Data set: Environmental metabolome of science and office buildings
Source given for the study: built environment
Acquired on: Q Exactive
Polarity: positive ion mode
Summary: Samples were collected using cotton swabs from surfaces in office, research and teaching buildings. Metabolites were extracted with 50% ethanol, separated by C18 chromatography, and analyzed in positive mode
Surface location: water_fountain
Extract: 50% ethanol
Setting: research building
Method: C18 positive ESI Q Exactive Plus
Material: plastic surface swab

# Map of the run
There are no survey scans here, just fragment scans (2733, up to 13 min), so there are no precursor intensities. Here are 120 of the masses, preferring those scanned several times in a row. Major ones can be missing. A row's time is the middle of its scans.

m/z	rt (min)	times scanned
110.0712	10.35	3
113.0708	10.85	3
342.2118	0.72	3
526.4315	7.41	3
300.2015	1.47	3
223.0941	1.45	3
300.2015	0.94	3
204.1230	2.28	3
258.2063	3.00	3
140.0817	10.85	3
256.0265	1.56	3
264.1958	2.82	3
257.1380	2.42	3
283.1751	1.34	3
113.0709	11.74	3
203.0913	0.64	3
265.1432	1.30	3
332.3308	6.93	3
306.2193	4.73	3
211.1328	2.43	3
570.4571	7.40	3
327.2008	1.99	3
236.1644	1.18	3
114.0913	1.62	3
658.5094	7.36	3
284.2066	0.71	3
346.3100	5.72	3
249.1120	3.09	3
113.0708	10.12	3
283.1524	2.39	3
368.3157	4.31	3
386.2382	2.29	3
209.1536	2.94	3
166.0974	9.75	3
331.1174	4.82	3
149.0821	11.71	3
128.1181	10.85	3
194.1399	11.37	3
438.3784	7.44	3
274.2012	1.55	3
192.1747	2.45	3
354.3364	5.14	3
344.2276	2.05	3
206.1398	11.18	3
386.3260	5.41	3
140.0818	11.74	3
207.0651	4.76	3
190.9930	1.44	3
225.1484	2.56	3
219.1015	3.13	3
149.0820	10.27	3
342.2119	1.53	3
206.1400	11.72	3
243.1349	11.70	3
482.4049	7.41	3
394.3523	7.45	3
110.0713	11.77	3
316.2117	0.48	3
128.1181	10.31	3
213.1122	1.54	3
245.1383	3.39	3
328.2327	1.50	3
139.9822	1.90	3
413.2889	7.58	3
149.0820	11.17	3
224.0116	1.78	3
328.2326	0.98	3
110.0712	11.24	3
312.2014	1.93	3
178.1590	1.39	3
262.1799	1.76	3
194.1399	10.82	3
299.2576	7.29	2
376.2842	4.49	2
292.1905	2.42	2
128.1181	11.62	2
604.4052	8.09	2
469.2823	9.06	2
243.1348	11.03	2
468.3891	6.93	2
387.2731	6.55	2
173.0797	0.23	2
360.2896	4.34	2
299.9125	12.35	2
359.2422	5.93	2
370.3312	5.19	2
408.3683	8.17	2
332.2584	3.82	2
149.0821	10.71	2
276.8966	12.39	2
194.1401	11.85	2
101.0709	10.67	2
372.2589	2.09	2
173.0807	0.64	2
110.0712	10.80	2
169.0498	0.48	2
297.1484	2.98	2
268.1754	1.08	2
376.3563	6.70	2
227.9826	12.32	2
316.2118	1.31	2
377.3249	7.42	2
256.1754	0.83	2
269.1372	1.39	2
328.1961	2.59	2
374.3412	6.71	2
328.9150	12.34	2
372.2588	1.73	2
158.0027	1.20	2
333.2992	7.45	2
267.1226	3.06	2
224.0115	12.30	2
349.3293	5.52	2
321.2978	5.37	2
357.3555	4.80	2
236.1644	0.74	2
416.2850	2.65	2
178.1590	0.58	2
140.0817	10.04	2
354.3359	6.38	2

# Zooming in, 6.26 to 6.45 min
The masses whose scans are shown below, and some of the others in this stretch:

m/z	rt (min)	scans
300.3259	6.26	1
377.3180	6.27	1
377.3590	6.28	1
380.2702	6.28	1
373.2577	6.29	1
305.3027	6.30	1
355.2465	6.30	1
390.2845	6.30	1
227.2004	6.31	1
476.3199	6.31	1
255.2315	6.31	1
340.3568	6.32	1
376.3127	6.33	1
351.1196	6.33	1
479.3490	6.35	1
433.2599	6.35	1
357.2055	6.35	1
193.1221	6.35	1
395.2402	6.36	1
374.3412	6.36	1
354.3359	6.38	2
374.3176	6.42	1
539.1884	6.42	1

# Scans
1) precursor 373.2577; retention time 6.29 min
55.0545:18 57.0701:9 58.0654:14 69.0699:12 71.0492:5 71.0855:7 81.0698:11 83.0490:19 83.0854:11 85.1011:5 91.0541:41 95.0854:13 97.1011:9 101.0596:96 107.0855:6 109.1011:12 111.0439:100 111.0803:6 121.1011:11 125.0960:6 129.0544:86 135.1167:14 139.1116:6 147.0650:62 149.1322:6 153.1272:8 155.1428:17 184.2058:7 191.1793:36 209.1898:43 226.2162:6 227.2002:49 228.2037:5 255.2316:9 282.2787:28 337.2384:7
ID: C20H37O6+; most likely C20H36O6 as [M+H]+. No structure assigned. Estimated probability 0.98.
Peaks: 55.0545: C4H7+; 57.0701: C4H9+; 69.0699: C5H9+; 71.0492: C4H7O+; 71.0855: C5H11+; 81.0698: C6H9+; 83.0490: C5H7O+; 83.0854: C6H11+; 85.1011: C6H13+; 91.0541: C7H7+; 95.0854: C7H11+; 97.1011: C7H13+; 101.0596: C5H9O2+; 107.0855: C8H11+; 109.1011: C8H13+; 111.0439: C6H7O2+; 111.0803: C7H11O+; 121.1011: C9H13+; 125.0960: C8H13O+; 129.0544: C6H9O3+; 135.1167: C10H15+; 139.1116: C9H15O+; 147.0650: C6H11O4+; 149.1322: C11H17+; 153.1272: C10H17O+; 155.1428: C10H19O+; 191.1793: C14H23+ (loss of C6H14O6); 209.1898: C14H25O+ (loss of C6H12O5); 227.2002: C14H27O2+ (loss of C6H10O4); 255.2316: C16H31O2+ (loss of C4H6O4)

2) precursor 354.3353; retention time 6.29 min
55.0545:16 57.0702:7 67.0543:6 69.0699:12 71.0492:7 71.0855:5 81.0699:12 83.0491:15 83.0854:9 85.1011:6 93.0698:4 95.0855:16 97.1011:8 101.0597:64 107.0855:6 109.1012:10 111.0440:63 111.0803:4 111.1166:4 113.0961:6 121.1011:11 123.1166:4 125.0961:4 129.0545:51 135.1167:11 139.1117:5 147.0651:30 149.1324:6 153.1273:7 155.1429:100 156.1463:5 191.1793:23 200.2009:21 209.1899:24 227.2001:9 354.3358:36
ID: Best ion formula, uncertain: C22H44NO2+. A better scan would help confirm this. Estimated probability 0.79.
Peaks: 55.0545: C4H7+; 57.0702: C4H9+; 67.0543: C5H7+; 69.0699: C5H9+; 71.0492: C4H7O+; 71.0855: C5H11+; 81.0699: C6H9+; 83.0491: C5H7O+; 83.0854: C6H11+; 85.1011: C6H13+; 93.0698: C7H9+; 95.0855: C7H11+; 97.1011: C7H13+; 101.0597: C5H9O2+; 107.0855: C8H11+; 109.1012: C8H13+; 111.0440: C6H7O2+; 111.0803: C7H11O+; 113.0961: C7H13O+; 121.1011: C9H13+; 125.0961: C8H13O+; 135.1167: C10H15+; 139.1117: C9H15O+; 149.1324: C11H17+; 153.1273: C10H17O+; 155.1429: C10H19O+ (loss of C12H25NO); 191.1793: C14H23+; 200.2009: C12H26NO+ (loss of C10H18O); 209.1899: C14H25O+ (loss of C8H19NO); 227.2001: C14H27O2+ (loss of C8H17N); 354.3358: precursor

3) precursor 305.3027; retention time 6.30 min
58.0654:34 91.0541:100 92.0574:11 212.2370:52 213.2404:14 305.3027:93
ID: Likely Benzododecinium, CCCCCCCCCCCC[N+](C)(C)Cc1ccccc1 or a close isomer (C21H38N, [M]+). Estimated probability 0.89. Likely class: Benzene and substituted derivatives. The selected precursor is its M+1 isotope peak.

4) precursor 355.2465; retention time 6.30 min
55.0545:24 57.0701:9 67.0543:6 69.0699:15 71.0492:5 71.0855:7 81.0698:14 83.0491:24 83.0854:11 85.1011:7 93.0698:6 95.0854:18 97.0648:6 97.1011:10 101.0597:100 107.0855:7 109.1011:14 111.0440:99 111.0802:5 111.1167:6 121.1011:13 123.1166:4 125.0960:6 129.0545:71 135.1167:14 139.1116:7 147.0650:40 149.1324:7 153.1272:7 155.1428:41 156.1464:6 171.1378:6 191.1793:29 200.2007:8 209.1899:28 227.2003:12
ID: Elutes with scan 1, and the two masses fit one molecule, C20H36O6, as [M+H]+ there and [M+H-H2O]+ here. That would make the ion C20H35O5+.
Peaks: 55.0545: C4H7+; 57.0701: C4H9+; 67.0543: C5H7+; 69.0699: C5H9+; 71.0492: C4H7O+; 71.0855: C5H11+; 81.0698: C6H9+; 83.0491: C5H7O+; 83.0854: C6H11+; 85.1011: C6H13+; 93.0698: C7H9+; 95.0854: C7H11+; 97.0648: C6H9O+; 97.1011: C7H13+; 101.0597: C5H9O2+; 107.0855: C8H11+; 109.1011: C8H13+; 111.0440: C6H7O2+; 111.0802: C7H11O+; 111.1167: C8H15+; 121.1011: C9H13+; 123.1166: C9H15+; 125.0960: C8H13O+; 129.0545: C6H9O3+; 135.1167: C10H15+; 139.1116: C9H15O+; 147.0650: C6H11O4+; 149.1324: C11H17+; 153.1272: C10H17O+; 155.1428: C10H19O+; 171.1378: C10H19O2+ (loss of C10H16O3); 191.1793: C14H23+ (loss of C6H12O5); 209.1899: C14H25O+ (loss of C6H10O4); 227.2003: C14H27O2+ (loss of C6H8O3)

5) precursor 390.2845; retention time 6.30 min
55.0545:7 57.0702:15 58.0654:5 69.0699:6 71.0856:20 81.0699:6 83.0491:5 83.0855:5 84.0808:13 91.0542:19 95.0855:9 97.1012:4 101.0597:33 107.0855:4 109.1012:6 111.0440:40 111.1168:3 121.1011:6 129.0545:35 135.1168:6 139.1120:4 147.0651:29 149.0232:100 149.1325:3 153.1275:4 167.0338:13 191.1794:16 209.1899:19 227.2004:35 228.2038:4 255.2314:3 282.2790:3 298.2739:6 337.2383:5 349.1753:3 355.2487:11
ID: Elutes with scan 1, and together they fit one molecule, C20H36O6, as [M+H]+ there and [M+NH4]+ here. That would make the ion C20H40NO6+.
Peaks: 55.0545: C4H7+; 57.0702: C4H9+; 69.0699: C5H9+; 71.0856: C5H11+; 81.0699: C6H9+; 83.0491: C5H7O+; 83.0855: C6H11+; 91.0542: C7H7+; 95.0855: C7H11+; 101.0597: C5H9O2+; 109.1012: C8H13+; 111.0440: C6H7O2+; 121.1011: C9H13+; 129.0545: C6H9O3+; 135.1168: C10H15+; 147.0651: C6H11O4+; 149.0232: C8H5O3+; 167.0338: C8H7O4+; 191.1794: C14H23+; 209.1899: C14H25O+ (loss of C6H15NO5); 227.2004: C14H27O2+ (loss of C6H13NO4); 298.2739: C18H36NO2+ (loss of C2H4O4); 337.2383: C20H33O4+ (loss of 2 H2O + NH3); 355.2487: C20H35O5+ (loss of H2O + NH3)

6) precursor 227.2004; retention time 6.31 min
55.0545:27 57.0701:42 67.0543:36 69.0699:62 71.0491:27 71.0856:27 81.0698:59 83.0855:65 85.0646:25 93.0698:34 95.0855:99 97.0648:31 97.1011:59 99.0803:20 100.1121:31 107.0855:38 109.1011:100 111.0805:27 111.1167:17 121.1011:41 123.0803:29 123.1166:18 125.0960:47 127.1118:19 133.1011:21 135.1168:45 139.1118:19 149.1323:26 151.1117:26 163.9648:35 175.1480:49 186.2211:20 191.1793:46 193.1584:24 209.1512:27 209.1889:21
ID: C14H27O2+; most likely C14H26O2 as [M+H]+. No structure assigned. Estimated probability 0.97.
Peaks: 55.0545: C4H7+ (loss of C10H20O2); 57.0701: C4H9+ (loss of C10H18O2); 67.0543: C5H7+ (loss of C9H20O2); 69.0699: C5H9+ (loss of C9H18O2); 71.0491: C4H7O+ (loss of C10H20O); 71.0856: C5H11+ (loss of C9H16O2); 81.0698: C6H9+ (loss of C8H18O2); 83.0855: C6H11+ (loss of C8H16O2); 85.0646: C5H9O+ (loss of C9H18O); 93.0698: C7H9+; 95.0855: C7H11+ (loss of C7H16O2); 97.0648: C6H9O+ (loss of C8H18O); 97.1011: C7H13+ (loss of C7H14O2); 99.0803: C6H11O+ (loss of C8H16O); 107.0855: C8H11+; 109.1011: C8H13+ (loss of C6H14O2); 111.0805: C7H11O+ (loss of C7H16O); 111.1167: C8H15+ (loss of C6H12O2); 121.1011: C9H13+; 123.0803: C8H11O+; 123.1166: C9H15+ (loss of C5H12O2); 125.0960: C8H13O+ (loss of C6H14O); 127.1118: C8H15O+ (loss of C6H12O); 139.1118: C9H15O+ (loss of C5H12O); 149.1323: C11H17+; 175.1480: C13H19+; 191.1793: C14H23+ (loss of 2 H2O); 193.1584: C13H21O+; 209.1889: C14H25O+ (loss of H2O)

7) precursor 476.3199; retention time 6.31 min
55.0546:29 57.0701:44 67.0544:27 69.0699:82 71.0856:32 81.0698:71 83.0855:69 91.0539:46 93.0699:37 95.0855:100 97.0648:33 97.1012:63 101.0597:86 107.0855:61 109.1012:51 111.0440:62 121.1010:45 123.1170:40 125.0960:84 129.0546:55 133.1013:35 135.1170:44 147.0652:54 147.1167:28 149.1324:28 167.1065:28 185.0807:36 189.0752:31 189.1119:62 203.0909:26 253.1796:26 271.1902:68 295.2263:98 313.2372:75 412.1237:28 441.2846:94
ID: C24H46NO8+; most likely C24H42O8 as [M+NH4]+. No structure assigned. Estimated probability 0.80.
Peaks: 55.0546: C4H7+; 57.0701: C4H9+; 67.0544: C5H7+; 69.0699: C5H9+; 71.0856: C5H11+; 81.0698: C6H9+; 83.0855: C6H11+; 91.0539: C7H7+; 93.0699: C7H9+; 95.0855: C7H11+; 97.0648: C6H9O+; 97.1012: C7H13+; 101.0597: C5H9O2+; 107.0855: C8H11+; 109.1012: C8H13+; 111.0440: C6H7O2+; 121.1010: C9H13+; 123.1170: C9H15+; 125.0960: C8H13O+; 129.0546: C6H9O3+; 133.1013: C10H13+; 135.1170: C10H15+; 147.0652: C6H11O4+; 147.1167: C11H15+; 149.1324: C11H17+; 167.1065: C10H15O2+; 185.0807: C9H13O4+; 189.0752: C8H13O5+; 189.1119: C9H17O4+; 203.0909: C9H15O5+; 253.1796: C15H25O3+; 271.1902: C15H27O4+; 295.2263: C18H31O3+ (loss of C6H15NO5); 313.2372: C18H33O4+ (loss of C6H13NO4); 441.2846: C24H41O7+ (loss of H2O + NH3)
Chance of each structure for C24H42O8 [M+NH4]+: 6-[12-(5-carboxypentanoyloxy)dodecoxy]-6-oxohexanoic acid, O=C(O)CCCCC(=O)OCCCCCCCCCCCCOC(=O)CCCCC(=O)O, p=11%; none of these, p=89%

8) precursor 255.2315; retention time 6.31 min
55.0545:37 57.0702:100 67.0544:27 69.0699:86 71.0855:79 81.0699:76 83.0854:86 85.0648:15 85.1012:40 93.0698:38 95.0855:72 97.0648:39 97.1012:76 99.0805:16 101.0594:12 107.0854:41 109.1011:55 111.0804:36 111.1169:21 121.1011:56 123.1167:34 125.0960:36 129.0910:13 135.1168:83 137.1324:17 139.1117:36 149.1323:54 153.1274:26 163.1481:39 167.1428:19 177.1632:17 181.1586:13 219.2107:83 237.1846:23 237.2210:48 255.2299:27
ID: Ion formula C16H31O2+; adduct and structure open. Estimated probability 1.00. Likely class: Fatty Acyls.
Peaks: 55.0545: C4H7+; 57.0702: C4H9+ (loss of C12H22O2); 67.0544: C5H7+ (loss of C11H24O2); 69.0699: C5H9+ (loss of C11H22O2); 71.0855: C5H11+ (loss of C11H20O2); 81.0699: C6H9+ (loss of C10H22O2); 83.0854: C6H11+ (loss of C10H20O2); 85.0648: C5H9O+ (loss of C11H22O); 85.1012: C6H13+ (loss of C10H18O2); 93.0698: C7H9+; 95.0855: C7H11+ (loss of C9H20O2); 97.0648: C6H9O+ (loss of C10H22O); 97.1012: C7H13+ (loss of C9H18O2); 99.0805: C6H11O+ (loss of C10H20O); 101.0594: C5H9O2+ (loss of C11H22); 107.0854: C8H11+; 109.1011: C8H13+ (loss of C8H18O2); 111.0804: C7H11O+ (loss of C9H20O); 111.1169: C8H15+ (loss of C8H16O2); 121.1011: C9H13+; 123.1167: C9H15+ (loss of C7H16O2); 125.0960: C8H13O+ (loss of C8H18O); 129.0910: C7H13O2+ (loss of C9H18); 135.1168: C10H15+; 137.1324: C10H17+ (loss of C6H14O2); 139.1117: C9H15O+ (loss of C7H16O); 153.1274: C10H17O+ (loss of C6H14O); 167.1428: C11H19O+ (loss of C5H12O); 177.1632: C13H21+; 181.1586: C12H21O+ (loss of C4H10O); 219.2107: C16H27+ (loss of 2 H2O); 237.2210: C16H29O+ (loss of H2O); 255.2299: precursor

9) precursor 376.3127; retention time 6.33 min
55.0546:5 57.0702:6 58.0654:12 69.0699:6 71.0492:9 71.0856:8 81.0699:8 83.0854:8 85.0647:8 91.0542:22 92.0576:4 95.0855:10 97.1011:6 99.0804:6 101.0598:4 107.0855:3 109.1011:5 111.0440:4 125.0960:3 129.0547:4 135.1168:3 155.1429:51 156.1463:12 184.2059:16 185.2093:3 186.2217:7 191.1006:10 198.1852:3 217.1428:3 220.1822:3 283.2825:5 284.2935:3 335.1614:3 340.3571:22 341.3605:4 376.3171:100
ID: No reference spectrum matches. No formula scored well. Fragments with one fitting formula: 155.1429 C10H19O+, 135.1168 C10H15+, 129.0547 C6H9O3+, 125.0960 C8H13O+, 111.0440 C6H7O2+, 109.1011 C8H13+, 107.0855 C8H11+, 101.0598 C5H9O2+, 99.0804 C6H11O+, 97.1011 C7H13+, 95.0855 C7H11+, 91.0542 C7H7+, 85.0647 C5H9O+, 83.0854 C6H11+, 81.0699 C6H9+, 71.0856 C5H11+, 71.0492 C4H7O+, 69.0699 C5H9+, 58.0654 C3H8N+, 57.0702 C4H9+, 55.0546 C4H7+. Commonly read as 91.0542 (benzyl or tropylium), though other structures fit.

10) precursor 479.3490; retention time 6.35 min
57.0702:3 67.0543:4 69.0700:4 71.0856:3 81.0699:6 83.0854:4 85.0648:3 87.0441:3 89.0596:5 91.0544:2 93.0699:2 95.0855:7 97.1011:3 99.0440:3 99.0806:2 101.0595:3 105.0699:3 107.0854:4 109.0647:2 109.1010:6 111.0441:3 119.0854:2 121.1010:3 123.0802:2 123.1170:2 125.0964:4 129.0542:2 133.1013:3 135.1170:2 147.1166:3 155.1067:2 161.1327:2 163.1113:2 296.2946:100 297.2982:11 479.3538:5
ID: Best ion formula, uncertain: C24H51N2O5S+. Estimated probability 0.69.
Peaks: 81.0699: C6H9+; 95.0855: C7H11+; 109.1010: C8H13+; 125.0964: C8H13O+; 296.2946: C19H38NO+ (loss of C5H13NO4S); 479.3538: precursor
Chance of each structure for C24H50N2O5S [M+H]+: CCCCCCCCCCCCCCCC(=O)NCCC[N+](C)(C)CC(O)CS(=O)(=O)[O-], p=44%; none of these, p=56%

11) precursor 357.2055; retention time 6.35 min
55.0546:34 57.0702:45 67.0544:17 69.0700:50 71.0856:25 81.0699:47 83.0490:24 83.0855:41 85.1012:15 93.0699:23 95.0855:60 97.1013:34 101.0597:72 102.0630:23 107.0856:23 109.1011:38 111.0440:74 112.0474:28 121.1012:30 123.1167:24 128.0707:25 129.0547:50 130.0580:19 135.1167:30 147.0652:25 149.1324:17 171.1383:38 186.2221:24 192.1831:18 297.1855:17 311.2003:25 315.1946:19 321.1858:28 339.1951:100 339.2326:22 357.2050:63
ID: Best ion formula, uncertain: C22H29O4+. Estimated probability 0.85.
Peaks: 55.0546: C4H7+; 57.0702: C4H9+; 67.0544: C5H7+; 69.0700: C5H9+; 71.0856: C5H11+; 81.0699: C6H9+; 83.0490: C5H7O+; 83.0855: C6H11+; 85.1012: C6H13+; 93.0699: C7H9+; 95.0855: C7H11+; 97.1013: C7H13+; 101.0597: C5H9O2+; 107.0856: C8H11+; 109.1011: C8H13+; 111.0440: C6H7O2+; 121.1012: C9H13+; 123.1167: C9H15+; 129.0547: C6H9O3+; 135.1167: C10H15+; 147.0652: C6H11O4+; 149.1324: C11H17+; 171.1383: C10H19O2+ (loss of C12H10O2); 297.1855: C20H25O2+ (loss of C2H4O2); 311.2003: C21H27O2+ (loss of CH2O2); 315.1946: C20H27O3+ (loss of C2H2O); 321.1858: C22H25O2+ (loss of 2 H2O); 339.1951: C22H27O3+ (loss of H2O); 357.2050: precursor

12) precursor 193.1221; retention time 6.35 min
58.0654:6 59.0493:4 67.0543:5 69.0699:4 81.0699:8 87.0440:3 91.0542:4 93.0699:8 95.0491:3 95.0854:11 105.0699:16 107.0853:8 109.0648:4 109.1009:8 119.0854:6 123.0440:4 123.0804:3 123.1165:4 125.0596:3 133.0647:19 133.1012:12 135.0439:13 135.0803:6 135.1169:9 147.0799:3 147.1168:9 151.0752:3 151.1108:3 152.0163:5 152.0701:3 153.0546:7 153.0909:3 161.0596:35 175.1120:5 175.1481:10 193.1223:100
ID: Ion formula C12H17O2+; adduct and structure open. Estimated probability 0.99.
Peaks: 59.0493: C3H7O+ (loss of C9H10O); 67.0543: C5H7+ (loss of C7H10O2); 69.0699: C5H9+ (loss of C7H8O2); 81.0699: C6H9+ (loss of C6H8O2); 87.0440: C4H7O2+ (loss of C8H10); 91.0542: C7H7+ (loss of C5H10O2); 93.0699: C7H9+ (loss of C5H8O2); 95.0491: C6H7O+ (loss of C6H10O); 95.0854: C7H11+ (loss of C5H6O2); 105.0699: C8H9+ (loss of C4H8O2); 107.0853: C8H11+ (loss of C4H6O2); 109.0648: C7H9O+ (loss of C5H8O); 109.1009: C8H13+ (loss of C4H4O2); 119.0854: C9H11+ (loss of C3H6O2); 123.0440: C7H7O2+ (loss of C5H10); 123.0804: C8H11O+ (loss of C4H6O); 123.1165: C9H15+ (loss of C3H2O2); 125.0596: C7H9O2+ (loss of C5H8); 133.0647: C9H9O+ (loss of C3H8O); 133.1012: C10H13+ (loss of C2H4O2); 135.0439: C8H7O2+ (loss of C4H10); 135.0803: C9H11O+ (loss of C3H6O); 135.1169: C10H15+ (loss of C2H2O2); 147.0799: C10H11O+ (loss of C2H6O); 147.1168: C11H15+ (loss of CH2O2); 151.0752: C9H11O2+ (loss of C3H6); 151.1108: C10H15O+ (loss of C2H2O); 153.0909: C9H13O2+ (loss of C3H4); 175.1120: C12H15O+ (loss of H2O); 193.1223: precursor

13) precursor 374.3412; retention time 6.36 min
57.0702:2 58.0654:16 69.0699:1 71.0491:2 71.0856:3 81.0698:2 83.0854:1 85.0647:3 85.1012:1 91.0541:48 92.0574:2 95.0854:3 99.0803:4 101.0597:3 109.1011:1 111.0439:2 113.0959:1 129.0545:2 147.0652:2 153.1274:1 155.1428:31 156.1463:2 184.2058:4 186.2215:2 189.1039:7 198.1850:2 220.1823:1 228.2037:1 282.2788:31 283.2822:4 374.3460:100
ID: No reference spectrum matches. Ranked ion formulas (unconfirmed): C25H44NO+ 0.67. Top candidate: [M+H]+ of C25H43NO. Under C25H44NO+: assigned ions: 282.2788 C18H36NO+, 186.2215 C12H28N+, 184.2058 C12H26N+, 155.1428 C10H19O+, 99.0803 C6H11O+, 95.0854 C7H11+, 91.0541 C7H7+, 85.0647 C5H9O+, 81.0698 C6H9+, 71.0856 C5H11+, 71.0491 C4H7O+, 58.0654 C3H8N+.

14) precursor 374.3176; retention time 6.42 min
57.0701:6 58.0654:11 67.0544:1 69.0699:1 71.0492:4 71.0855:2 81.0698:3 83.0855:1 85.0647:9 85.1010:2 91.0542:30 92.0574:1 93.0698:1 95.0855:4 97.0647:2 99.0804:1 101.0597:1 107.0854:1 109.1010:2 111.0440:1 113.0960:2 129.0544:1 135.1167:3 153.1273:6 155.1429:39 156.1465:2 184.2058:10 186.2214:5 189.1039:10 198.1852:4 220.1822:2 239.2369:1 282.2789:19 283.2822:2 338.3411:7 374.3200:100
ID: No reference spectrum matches. No formula scored well. Precursor loses HCl to 338.3411. Fragments with one fitting formula: 155.1429 C10H19O+, 153.1273 C10H17O+, 135.1167 C10H15+, 113.0960 C7H13O+, 97.0647 C6H9O+, 95.0855 C7H11+, 91.0542 C7H7+, 85.1010 C6H13+, 85.0647 C5H9O+, 81.0698 C6H9+, 71.0492 C4H7O+, 58.0654 C3H8N+, 57.0701 C4H9+. Commonly read as 91.0542 (benzyl or tropylium), though other structures fit.

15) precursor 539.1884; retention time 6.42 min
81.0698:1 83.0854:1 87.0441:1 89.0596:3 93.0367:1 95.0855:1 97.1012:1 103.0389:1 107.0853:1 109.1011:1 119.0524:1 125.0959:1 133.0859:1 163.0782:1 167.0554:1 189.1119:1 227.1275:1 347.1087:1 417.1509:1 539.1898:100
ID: Best ion formula, uncertain: C27H32NaO10+. Estimated probability 0.73.
Peaks: 81.0698: C6H9+; 83.0854: C6H11+; 87.0441: C4H7O2+; 89.0596: C4H9O2+; 95.0855: C7H11+; 97.1012: C7H13+; 103.0389: C4H7O3+; 107.0853: C8H11+; 109.1011: C8H13+; 125.0959: C8H13O+; 133.0859: C6H13O3+; 167.0554: C5H11O6+; 189.1119: C9H17O4+; 227.1275: C12H19O4+; 347.1087: C16H20NaO7+ (loss of C11H12O3); 417.1509: C20H26NaO8+ (loss of C7H6O2); 539.1898: precursor

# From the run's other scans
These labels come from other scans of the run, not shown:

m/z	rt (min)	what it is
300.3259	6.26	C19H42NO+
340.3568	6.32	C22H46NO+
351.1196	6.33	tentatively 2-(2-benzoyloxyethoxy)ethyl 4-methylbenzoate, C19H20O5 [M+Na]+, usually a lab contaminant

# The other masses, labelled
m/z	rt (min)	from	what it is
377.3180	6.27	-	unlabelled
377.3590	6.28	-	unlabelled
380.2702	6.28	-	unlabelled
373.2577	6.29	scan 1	probably C20H36O6 [M+H]+
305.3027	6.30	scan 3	perhaps an isotope peak of C21H38N+
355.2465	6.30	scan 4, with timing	probably [M+H-H2O]+ of the molecule that gives 373.2577 (C20H36O6)
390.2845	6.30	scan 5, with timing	probably [M+NH4]+ of the molecule that gives 373.2577 (C20H36O6)
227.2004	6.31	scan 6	probably C14H26O2 [M+H]+
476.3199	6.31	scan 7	probably C24H42O8 [M+NH4]+
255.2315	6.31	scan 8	C16H31O2+
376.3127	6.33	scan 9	unlabelled
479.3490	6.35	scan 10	tentatively C24H51N2O5S+
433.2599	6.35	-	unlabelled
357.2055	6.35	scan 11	tentatively C22H29O4+
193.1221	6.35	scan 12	C12H17O2+
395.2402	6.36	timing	probably [M+Na]+ of the molecule that gives 373.2577 (C20H36O6)
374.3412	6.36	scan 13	unlabelled
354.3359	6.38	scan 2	tentatively C22H44NO2+
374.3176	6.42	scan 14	unlabelled
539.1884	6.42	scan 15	tentatively C27H32NaO10+

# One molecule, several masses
- At 6.29 min, 4 masses probably come from one molecule, C20H36O6: 373.2577 [M+H]+, 395.2402 [M+Na]+, 390.2845 [M+NH4]+ and 355.2465 [M+H-H2O]+.